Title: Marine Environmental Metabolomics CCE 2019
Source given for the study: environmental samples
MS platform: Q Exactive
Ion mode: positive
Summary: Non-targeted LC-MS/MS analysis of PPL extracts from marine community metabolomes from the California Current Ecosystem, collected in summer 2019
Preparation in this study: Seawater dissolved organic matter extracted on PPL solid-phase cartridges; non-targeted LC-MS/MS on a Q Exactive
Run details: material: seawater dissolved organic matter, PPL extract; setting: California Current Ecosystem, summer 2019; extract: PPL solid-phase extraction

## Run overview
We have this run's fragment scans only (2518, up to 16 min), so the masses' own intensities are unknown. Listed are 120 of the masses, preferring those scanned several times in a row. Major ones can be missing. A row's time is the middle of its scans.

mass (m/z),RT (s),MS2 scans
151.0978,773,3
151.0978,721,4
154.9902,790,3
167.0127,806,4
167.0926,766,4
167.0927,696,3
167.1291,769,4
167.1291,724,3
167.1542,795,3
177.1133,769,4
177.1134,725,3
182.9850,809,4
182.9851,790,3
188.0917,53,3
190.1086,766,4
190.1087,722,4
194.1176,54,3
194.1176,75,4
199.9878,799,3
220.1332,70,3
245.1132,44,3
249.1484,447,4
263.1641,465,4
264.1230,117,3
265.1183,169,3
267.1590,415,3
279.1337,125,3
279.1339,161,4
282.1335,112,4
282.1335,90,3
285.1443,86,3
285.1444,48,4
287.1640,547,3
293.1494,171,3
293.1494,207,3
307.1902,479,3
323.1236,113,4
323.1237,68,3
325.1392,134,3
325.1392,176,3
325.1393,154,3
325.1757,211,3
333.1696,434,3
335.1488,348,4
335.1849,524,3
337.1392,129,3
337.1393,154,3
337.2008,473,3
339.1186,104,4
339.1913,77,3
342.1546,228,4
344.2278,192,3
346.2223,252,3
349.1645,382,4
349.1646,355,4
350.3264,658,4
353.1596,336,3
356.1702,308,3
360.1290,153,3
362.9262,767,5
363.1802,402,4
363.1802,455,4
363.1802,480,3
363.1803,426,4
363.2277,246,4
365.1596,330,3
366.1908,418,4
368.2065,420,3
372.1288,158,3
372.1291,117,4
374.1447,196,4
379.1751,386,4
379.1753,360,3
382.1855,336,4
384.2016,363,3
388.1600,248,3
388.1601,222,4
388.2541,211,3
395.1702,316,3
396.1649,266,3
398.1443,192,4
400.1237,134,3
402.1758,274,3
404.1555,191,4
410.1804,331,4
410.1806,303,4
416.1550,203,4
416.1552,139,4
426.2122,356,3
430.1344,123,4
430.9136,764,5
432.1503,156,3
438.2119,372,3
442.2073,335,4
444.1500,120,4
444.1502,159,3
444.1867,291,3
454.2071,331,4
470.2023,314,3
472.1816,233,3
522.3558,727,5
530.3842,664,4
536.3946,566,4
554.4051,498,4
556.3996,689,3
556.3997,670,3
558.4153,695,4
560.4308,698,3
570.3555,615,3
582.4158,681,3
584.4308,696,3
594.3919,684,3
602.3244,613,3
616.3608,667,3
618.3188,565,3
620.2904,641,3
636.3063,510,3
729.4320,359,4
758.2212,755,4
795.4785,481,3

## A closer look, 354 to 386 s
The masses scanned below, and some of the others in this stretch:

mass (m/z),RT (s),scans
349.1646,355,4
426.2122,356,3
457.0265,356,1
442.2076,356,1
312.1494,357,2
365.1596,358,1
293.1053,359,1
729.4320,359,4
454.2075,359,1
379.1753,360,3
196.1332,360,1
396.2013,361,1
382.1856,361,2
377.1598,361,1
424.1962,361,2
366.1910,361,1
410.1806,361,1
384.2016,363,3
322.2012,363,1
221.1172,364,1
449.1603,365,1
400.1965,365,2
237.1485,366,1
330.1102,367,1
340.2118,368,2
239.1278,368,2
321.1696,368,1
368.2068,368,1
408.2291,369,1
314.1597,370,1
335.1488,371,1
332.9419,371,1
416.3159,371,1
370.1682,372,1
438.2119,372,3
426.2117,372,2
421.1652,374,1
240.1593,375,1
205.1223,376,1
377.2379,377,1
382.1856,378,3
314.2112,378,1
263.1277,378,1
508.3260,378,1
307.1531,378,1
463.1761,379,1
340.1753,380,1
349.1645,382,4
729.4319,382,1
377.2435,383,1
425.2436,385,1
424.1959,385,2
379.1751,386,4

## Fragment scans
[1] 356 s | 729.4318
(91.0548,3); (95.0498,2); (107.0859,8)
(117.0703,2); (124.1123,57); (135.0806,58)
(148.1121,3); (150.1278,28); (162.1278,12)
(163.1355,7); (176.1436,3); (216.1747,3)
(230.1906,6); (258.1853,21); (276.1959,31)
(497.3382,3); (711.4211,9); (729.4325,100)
Best ion formula, uncertain: C40H61N2O10+. (p = 0.56).
Peaks: 91.0548: C7H7+; 107.0859: C8H11+; 124.1123: C8H14N+; 135.0806: C9H11O+; 148.1121: C10H14N+; 150.1278: C10H16N+; 162.1278: C11H16N+; 163.1355: C11H17N+•; 176.1436: C12H18N+; 216.1747: C15H22N+; 230.1906: C16H24N+; 258.1853: C17H24NO+; 276.1959: C17H26NO2+; 497.3382: C30H45N2O4+; 729.4325: C40H61N2O10+ precursor

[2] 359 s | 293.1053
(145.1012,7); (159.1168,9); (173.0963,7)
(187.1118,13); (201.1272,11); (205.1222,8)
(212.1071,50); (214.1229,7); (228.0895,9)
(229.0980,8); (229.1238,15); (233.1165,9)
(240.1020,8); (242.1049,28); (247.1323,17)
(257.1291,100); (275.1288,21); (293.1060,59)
Ion C15H18ClN2O2+, likely [M+H]+ of C15H17ClN2O2; structure open. (p = 0.73).
Peaks: 173.0963: C12H13O+; 187.1118: C13H15O+; 201.1272: C14H17O+; 205.1222: C13H17O2+; 212.1071: C14H14NO+; 214.1229: C14H16NO+; 229.0980: C13H13N2O2+; 229.1238: C15H17O2+; 257.1291: C15H17N2O2+; 293.1060: C15H18ClN2O2+ precursor

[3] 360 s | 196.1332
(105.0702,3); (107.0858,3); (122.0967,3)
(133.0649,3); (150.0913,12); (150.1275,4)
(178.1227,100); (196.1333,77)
Ion formula C11H18NO2+; adduct and structure open. (p = 1.00).
Peaks: 150.0913: C9H12NO+; 178.1227: C11H16NO+; 196.1333: C11H18NO2+ precursor

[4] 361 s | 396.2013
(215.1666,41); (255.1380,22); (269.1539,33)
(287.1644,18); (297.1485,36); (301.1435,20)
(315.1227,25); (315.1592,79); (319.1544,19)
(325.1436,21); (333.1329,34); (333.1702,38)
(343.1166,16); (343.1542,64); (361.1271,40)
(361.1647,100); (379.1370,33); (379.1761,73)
Ion formula C20H30NO7+; adduct and structure open. (p = 1.00).
Peaks: 215.1666: C15H21N+•; 255.1380: C17H19O2+; 269.1539: C18H21O2+; 287.1644: C18H23O3+; 297.1485: C19H21O3+; 301.1435: C18H21O4+; 315.1227: C18H19O5+; 315.1592: C19H23O4+; 319.1544: C18H23O5+; 325.1436: C20H21O4+; 333.1702: C19H25O5+; 343.1542: C20H23O5+; 361.1647: C20H25O6+; 379.1761: C20H27O7+

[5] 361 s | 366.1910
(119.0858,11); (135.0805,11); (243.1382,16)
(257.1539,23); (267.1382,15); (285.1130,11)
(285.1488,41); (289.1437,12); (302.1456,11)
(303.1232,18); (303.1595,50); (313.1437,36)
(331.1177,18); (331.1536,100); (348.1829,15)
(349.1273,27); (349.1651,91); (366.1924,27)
Ion C19H28NO6+, likely [M+NH4]+ of C19H24O6; structure open. (p = 0.98).
Peaks: 119.0858: C9H11+; 135.0805: C9H11O+; 243.1382: C16H19O2+; 257.1539: C17H21O2+; 267.1382: C18H19O2+; 285.1130: C17H17O4+; 285.1488: C18H21O3+; 289.1437: C17H21O4+; 303.1232: C17H19O5+; 303.1595: C18H23O4+; 313.1437: C19H21O4+; 349.1651: C19H25O6+; 366.1924: C19H28NO6+ precursor

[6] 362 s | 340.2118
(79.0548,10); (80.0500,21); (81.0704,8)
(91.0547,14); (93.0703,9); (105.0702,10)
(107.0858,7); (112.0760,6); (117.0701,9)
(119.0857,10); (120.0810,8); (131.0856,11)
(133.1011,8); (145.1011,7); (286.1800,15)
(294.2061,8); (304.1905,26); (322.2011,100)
Ion formula C18H30NO5+; adduct and structure open.

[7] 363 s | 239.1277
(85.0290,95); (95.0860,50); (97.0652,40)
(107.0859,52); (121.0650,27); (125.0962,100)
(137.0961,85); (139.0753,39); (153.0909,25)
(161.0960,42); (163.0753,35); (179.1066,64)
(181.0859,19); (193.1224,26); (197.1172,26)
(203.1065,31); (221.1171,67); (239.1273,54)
Ion C13H19O4+, likely [M+H]+ of C13H18O4; structure open. (p = 0.96).
Peaks: 85.0290: C4H5O2+; 95.0860: C7H11+; 97.0652: C6H9O+; 107.0859: C8H11+; 121.0650: C8H9O+; 125.0962: C8H13O+; 137.0961: C9H13O+; 139.0753: C8H11O2+; 153.0909: C9H13O2+; 161.0960: C11H13O+; 163.0753: C10H11O2+; 179.1066: C11H15O2+; 181.0859: C10H13O3+; 193.1224: C12H17O2+; 197.1172: C11H17O3+; 203.1065: C13H15O2+; 221.1171: C13H17O3+; 239.1273: C13H19O4+ precursor

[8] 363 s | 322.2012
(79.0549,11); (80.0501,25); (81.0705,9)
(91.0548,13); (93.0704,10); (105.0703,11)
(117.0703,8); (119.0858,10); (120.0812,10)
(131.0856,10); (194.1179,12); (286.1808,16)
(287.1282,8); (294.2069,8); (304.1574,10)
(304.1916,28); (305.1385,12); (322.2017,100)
Ion formula C18H28NO4+; adduct and structure open. (p = 0.99).
Peaks: 79.0549: C6H7+; 80.0501: C5H6N+; 81.0705: C6H9+; 91.0548: C7H7+; 93.0704: C7H9+; 105.0703: C8H9+; 117.0703: C9H9+; 119.0858: C9H11+; 120.0812: C8H10N+; 131.0856: C10H11+; 194.1179: C11H16NO2+; 286.1808: C18H24NO2+; 294.2069: C17H28NO3+; 304.1916: C18H26NO3+; 322.2017: C18H28NO4+ precursor

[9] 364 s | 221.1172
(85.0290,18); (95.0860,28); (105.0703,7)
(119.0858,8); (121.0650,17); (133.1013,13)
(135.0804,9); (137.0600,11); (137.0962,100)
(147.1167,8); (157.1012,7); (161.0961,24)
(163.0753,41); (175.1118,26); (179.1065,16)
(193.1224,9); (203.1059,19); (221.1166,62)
Comes out with scan 7, and the two masses fit one molecule, C13H18O4, as [M+H]+ there and [M+H-H2O]+ here. That would make the ion C13H17O3+.
Peaks: 85.0290: C4H5O2+; 95.0860: C7H11+; 105.0703: C8H9+; 119.0858: C9H11+; 121.0650: C8H9O+; 135.0804: C9H11O+; 137.0600: C8H9O2+; 137.0962: C9H13O+; 147.1167: C11H15+; 157.1012: C12H13+; 161.0961: C11H13O+; 163.0753: C10H11O2+; 175.1118: C12H15O+; 179.1065: C11H15O2+; 193.1224: C12H17O2+; 221.1166: C13H17O3+ precursor

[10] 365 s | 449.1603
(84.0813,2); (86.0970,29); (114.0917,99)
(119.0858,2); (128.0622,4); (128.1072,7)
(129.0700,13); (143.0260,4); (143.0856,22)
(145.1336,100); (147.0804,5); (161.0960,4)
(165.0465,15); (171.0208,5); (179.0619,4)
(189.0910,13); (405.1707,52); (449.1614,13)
Best ion formula, uncertain: C20H31Cl2N2O5+. (p = 0.64).
Peaks: 86.0970: C5H12N+; 114.0917: C6H12NO+; 128.1072: C7H14NO+; 129.0700: C10H9+; 143.0856: C11H11+; 145.1336: C7H17N2O+; 147.0804: C10H11O+; 161.0960: C11H13O+; 165.0465: C10H10Cl+; 171.0208: C8H8ClO2+; 179.0619: C11H12Cl+; 189.0910: C12H13O2+; 405.1707: C19H31Cl2N2O3+; 449.1614: C20H31Cl2N2O5+ precursor

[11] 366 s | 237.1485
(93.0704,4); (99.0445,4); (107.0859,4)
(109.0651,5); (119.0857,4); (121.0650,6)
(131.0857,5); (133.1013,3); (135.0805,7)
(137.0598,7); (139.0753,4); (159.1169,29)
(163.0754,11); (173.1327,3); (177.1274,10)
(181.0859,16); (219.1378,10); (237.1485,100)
Ion C14H21O3+, likely [M+H]+ of C14H20O3; structure open. (p = 0.90).
Peaks: 93.0704: C7H9+; 99.0445: C5H7O2+; 107.0859: C8H11+; 109.0651: C7H9O+; 119.0857: C9H11+; 121.0650: C8H9O+; 131.0857: C10H11+; 135.0805: C9H11O+; 137.0598: C8H9O2+; 139.0753: C8H11O2+; 163.0754: C10H11O2+; 173.1327: C13H17+; 177.1274: C12H17O+; 181.0859: C10H13O3+; 219.1378: C14H19O2+; 237.1485: C14H21O3+ precursor

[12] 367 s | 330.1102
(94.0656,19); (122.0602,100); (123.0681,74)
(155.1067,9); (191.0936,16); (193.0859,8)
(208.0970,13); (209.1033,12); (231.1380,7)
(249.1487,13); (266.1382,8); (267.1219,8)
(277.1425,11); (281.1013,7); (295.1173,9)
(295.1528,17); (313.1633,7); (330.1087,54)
Low-mass fragments fit 155.1067 C9H15O2+, 122.0602 C7H8NO+, 94.0656 C6H8N+. No formula scored well. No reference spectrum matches.

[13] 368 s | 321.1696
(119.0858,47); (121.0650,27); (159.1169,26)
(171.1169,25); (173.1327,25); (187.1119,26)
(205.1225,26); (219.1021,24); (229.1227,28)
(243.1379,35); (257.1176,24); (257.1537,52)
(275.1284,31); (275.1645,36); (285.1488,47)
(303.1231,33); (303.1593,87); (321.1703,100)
Ion formula C18H25O5+; adduct and structure open. (p = 1.00).
Peaks: 119.0858: C9H11+; 121.0650: C8H9O+; 171.1169: C13H15+; 173.1327: C13H17+; 187.1119: C13H15O+; 205.1225: C13H17O2+; 219.1021: C13H15O3+; 229.1227: C15H17O2+; 243.1379: C16H19O2+; 257.1176: C16H17O3+; 257.1537: C17H21O2+; 275.1284: C16H19O4+; 275.1645: C17H23O3+; 285.1488: C18H21O3+; 303.1593: C18H23O4+; 321.1703: C18H25O5+ precursor

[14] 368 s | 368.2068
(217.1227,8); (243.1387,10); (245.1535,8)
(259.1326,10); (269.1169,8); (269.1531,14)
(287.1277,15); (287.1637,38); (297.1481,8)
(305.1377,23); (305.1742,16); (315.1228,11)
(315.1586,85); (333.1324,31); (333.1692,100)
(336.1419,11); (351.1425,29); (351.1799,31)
Ion C19H30NO6+, likely [M+NH4]+ of C19H26O6; structure open.

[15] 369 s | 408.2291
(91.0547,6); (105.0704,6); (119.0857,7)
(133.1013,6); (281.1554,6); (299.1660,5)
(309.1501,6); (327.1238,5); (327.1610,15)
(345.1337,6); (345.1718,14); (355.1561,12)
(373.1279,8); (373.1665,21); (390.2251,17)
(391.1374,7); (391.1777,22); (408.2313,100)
Low-mass fragments fit 119.0857 C9H11+, 105.0704 C8H9+, 91.0547 C7H7+. Often a marker: 91.0547 (benzyl or tropylium); isomers are possible. No formula scored well. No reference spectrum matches.

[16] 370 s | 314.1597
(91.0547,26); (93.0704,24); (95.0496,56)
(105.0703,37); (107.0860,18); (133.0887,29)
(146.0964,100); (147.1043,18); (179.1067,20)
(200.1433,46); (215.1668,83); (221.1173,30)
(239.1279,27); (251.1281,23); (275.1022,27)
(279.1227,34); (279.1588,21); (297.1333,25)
Ion formula C15H24NO6+; adduct and structure open. (p = 0.98).
Peaks: 91.0547: C7H7+; 93.0704: C7H9+; 95.0496: C6H7O+; 105.0703: C8H9+; 107.0860: C8H11+; 179.1067: C11H15O2+; 200.1433: C14H18N+; 221.1173: C13H17O3+; 239.1279: C13H19O4+; 251.1281: C14H19O4+; 279.1227: C15H19O5+; 297.1333: C15H21O6+

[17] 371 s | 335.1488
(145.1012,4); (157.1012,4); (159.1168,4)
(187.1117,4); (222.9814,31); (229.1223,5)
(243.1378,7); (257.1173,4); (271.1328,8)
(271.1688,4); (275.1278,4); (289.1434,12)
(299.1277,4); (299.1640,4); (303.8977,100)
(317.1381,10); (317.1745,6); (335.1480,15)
Ion formula C18H23O6+; adduct and structure open. Some main peaks are unassigned, so the spectrum may be mixed.

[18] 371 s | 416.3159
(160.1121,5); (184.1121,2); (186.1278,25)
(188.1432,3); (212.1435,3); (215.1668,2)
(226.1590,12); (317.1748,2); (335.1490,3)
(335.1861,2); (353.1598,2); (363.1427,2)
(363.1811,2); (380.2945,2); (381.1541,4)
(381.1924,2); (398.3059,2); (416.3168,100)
Ion C26H42NO3+, likely [M+H]+ of C26H41NO3; structure open. (p = 0.72).
Peaks: 160.1121: C11H14N+; 184.1121: C13H14N+; 186.1278: C13H16N+; 188.1432: C13H18N+; 212.1435: C15H18N+; 226.1590: C16H20N+; 398.3059: C26H40NO2+; 416.3168: C26H42NO3+ precursor

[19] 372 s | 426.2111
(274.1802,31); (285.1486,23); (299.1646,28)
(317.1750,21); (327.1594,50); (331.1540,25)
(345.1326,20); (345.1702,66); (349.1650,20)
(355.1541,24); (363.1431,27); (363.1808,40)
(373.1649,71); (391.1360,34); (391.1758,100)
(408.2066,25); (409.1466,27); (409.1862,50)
Ion formula C21H32NO8+; adduct and structure open. (p = 1.00).
Peaks: 274.1802: C17H24NO2+; 285.1486: C18H21O3+; 299.1646: C19H23O3+; 317.1750: C19H25O4+; 327.1594: C20H23O4+; 331.1540: C19H23O5+; 345.1702: C20H25O5+; 349.1650: C19H25O6+; 355.1541: C21H23O5+; 363.1808: C20H27O6+; 373.1649: C21H25O6+; 391.1758: C21H27O7+; 409.1862: C21H29O8+

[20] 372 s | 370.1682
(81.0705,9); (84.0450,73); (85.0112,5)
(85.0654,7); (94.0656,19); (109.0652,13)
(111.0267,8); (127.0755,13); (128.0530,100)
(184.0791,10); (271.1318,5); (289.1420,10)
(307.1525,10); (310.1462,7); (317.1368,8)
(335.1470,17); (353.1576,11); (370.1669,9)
Ion C18H28NO5S+, likely [M+H]+ of C18H27NO5S; structure open. (p = 0.80).
Peaks: 81.0705: C6H9+; 84.0450: C4H6NO+; 85.0112: C4H5S+; 85.0654: C5H9O+; 94.0656: C6H8N+; 109.0652: C7H9O+; 111.0267: C6H7S+; 127.0755: C7H11O2+; 128.0530: C6H10NS+; 184.0791: C9H14NOS+; 370.1669: C18H28NO5S+ precursor

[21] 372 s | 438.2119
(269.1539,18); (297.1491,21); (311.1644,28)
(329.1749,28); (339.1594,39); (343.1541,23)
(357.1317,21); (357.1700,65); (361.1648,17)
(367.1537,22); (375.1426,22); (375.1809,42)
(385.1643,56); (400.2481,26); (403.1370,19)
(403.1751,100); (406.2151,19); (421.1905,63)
Ion C22H32NO8+, likely [M+NH4]+ of C22H28O8; structure open. (p = 0.95).
Peaks: 269.1539: C18H21O2+; 297.1491: C19H21O3+; 311.1644: C20H23O3+; 329.1749: C20H25O4+; 339.1594: C21H23O4+; 343.1541: C20H23O5+; 357.1700: C21H25O5+; 361.1648: C20H25O6+; 375.1809: C21H27O6+; 403.1751: C22H27O7+

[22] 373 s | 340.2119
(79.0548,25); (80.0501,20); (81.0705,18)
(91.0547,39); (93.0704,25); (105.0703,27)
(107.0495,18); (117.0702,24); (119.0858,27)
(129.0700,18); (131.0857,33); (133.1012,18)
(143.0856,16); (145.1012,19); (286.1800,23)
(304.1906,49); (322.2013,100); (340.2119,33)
Ion formula C18H30NO5+; adduct and structure open. (p = 1.00).
Peaks: 79.0548: C6H7+; 80.0501: C5H6N+; 81.0705: C6H9+; 91.0547: C7H7+; 93.0704: C7H9+; 105.0703: C8H9+; 107.0495: C7H7O+; 117.0702: C9H9+; 119.0858: C9H11+; 129.0700: C10H9+; 131.0857: C10H11+; 143.0856: C11H11+; 286.1800: C18H24NO2+; 322.2013: C18H28NO4+; 340.2119: C18H30NO5+ precursor

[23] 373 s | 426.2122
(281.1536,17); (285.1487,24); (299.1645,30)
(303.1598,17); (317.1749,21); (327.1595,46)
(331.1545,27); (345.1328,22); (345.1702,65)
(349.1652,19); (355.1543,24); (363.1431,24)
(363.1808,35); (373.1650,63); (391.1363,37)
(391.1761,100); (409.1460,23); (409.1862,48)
Ion C21H32NO8+, likely [M+NH4]+ of C21H28O8; structure open. (p = 0.94).
Peaks: 281.1536: C19H21O2+; 285.1487: C18H21O3+; 299.1645: C19H23O3+; 303.1598: C18H23O4+; 317.1749: C19H25O4+; 327.1595: C20H23O4+; 331.1545: C19H23O5+; 345.1702: C20H25O5+; 349.1652: C19H25O6+; 355.1543: C21H23O5+; 363.1808: C20H27O6+; 373.1650: C21H25O6+; 391.1761: C21H27O7+; 409.1862: C21H29O8+

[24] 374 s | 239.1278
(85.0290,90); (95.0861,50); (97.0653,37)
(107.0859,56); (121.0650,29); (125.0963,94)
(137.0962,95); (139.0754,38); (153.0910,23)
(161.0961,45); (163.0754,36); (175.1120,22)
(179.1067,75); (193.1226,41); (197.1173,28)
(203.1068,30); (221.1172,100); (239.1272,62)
Ion formula C13H19O4+; adduct and structure open. (p = 1.00).
Peaks: 85.0290: C4H5O2+; 95.0861: C7H11+; 97.0653: C6H9O+; 107.0859: C8H11+; 121.0650: C8H9O+; 125.0963: C8H13O+; 137.0962: C9H13O+; 139.0754: C8H11O2+; 153.0910: C9H13O2+; 161.0961: C11H13O+; 163.0754: C10H11O2+; 175.1120: C12H15O+; 179.1067: C11H15O2+; 193.1226: C12H17O2+; 197.1173: C11H17O3+; 203.1068: C13H15O2+; 221.1172: C13H17O3+; 239.1272: C13H19O4+ precursor

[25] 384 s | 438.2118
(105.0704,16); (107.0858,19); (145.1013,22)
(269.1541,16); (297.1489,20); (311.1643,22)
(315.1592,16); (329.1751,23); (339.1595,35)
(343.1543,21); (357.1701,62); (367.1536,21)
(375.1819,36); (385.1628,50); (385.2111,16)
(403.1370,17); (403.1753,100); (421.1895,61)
Ion C22H32NO8+, likely [M+NH4]+ of C22H28O8; structure open. (p = 0.94).
Peaks: 105.0704: C8H9+; 107.0858: C8H11+; 269.1541: C18H21O2+; 297.1489: C19H21O3+; 311.1643: C20H23O3+; 315.1592: C19H23O4+; 329.1751: C20H25O4+; 339.1595: C21H23O4+; 343.1543: C20H23O5+; 357.1701: C21H25O5+; 375.1819: C21H27O6+; 385.2111: C19H31NO7+•; 403.1753: C22H27O7+

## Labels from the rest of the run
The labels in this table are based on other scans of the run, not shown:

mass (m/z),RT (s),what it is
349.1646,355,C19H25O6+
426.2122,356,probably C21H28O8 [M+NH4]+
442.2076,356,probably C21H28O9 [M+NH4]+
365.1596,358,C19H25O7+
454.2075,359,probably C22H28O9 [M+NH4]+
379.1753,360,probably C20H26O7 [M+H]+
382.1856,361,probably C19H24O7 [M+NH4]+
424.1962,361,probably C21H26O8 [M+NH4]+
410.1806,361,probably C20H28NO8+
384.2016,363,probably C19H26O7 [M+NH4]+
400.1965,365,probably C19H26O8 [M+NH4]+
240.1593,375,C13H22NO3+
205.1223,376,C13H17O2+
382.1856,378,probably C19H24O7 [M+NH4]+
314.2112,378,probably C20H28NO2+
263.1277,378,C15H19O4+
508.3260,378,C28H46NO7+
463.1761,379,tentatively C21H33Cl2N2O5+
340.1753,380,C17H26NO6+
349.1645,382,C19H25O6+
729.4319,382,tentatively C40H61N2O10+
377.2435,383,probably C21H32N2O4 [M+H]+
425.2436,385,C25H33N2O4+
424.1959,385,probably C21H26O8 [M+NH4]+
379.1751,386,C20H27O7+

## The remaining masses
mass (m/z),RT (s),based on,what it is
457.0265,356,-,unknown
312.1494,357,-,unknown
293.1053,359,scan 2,probably C15H17ClN2O2 [M+H]+
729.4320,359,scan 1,tentatively C40H61N2O10+
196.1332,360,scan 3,C11H18NO2+
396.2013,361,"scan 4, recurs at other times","C20H30NO7+ (perhaps background, or a peak's tail)"
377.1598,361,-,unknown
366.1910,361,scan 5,probably C19H24O6 [M+NH4]+
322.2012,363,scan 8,C18H28NO4+
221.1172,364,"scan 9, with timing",probably [M+H-H2O]+ of the molecule that gives 239.1278 (C13H18O4)
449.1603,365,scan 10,tentatively C20H31Cl2N2O5+
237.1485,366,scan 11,probably C14H20O3 [M+H]+
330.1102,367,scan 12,unknown
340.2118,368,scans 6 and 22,probably C18H30NO5+
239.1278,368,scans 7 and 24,probably C13H18O4 [M+H]+
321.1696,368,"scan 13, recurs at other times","C18H25O5+ (perhaps background, or a peak's tail)"
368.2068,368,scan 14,probably C19H26O6 [M+NH4]+
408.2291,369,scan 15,unknown
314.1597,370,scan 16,C15H24NO6+
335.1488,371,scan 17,probably C18H23O6+ (the spectrum may be mixed)
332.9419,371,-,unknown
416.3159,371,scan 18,probably C26H41NO3 [M+H]+
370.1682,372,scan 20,probably C18H27NO5S [M+H]+
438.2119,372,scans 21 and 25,probably C22H28O8 [M+NH4]+
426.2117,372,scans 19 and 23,probably C21H28O8 [M+NH4]+
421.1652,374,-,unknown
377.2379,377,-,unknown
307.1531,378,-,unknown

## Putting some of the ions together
- At 368 s, 2 masses probably come from one molecule, C13H18O4: 239.1278 [M+H]+ and 221.1172 [M+H-H2O]+.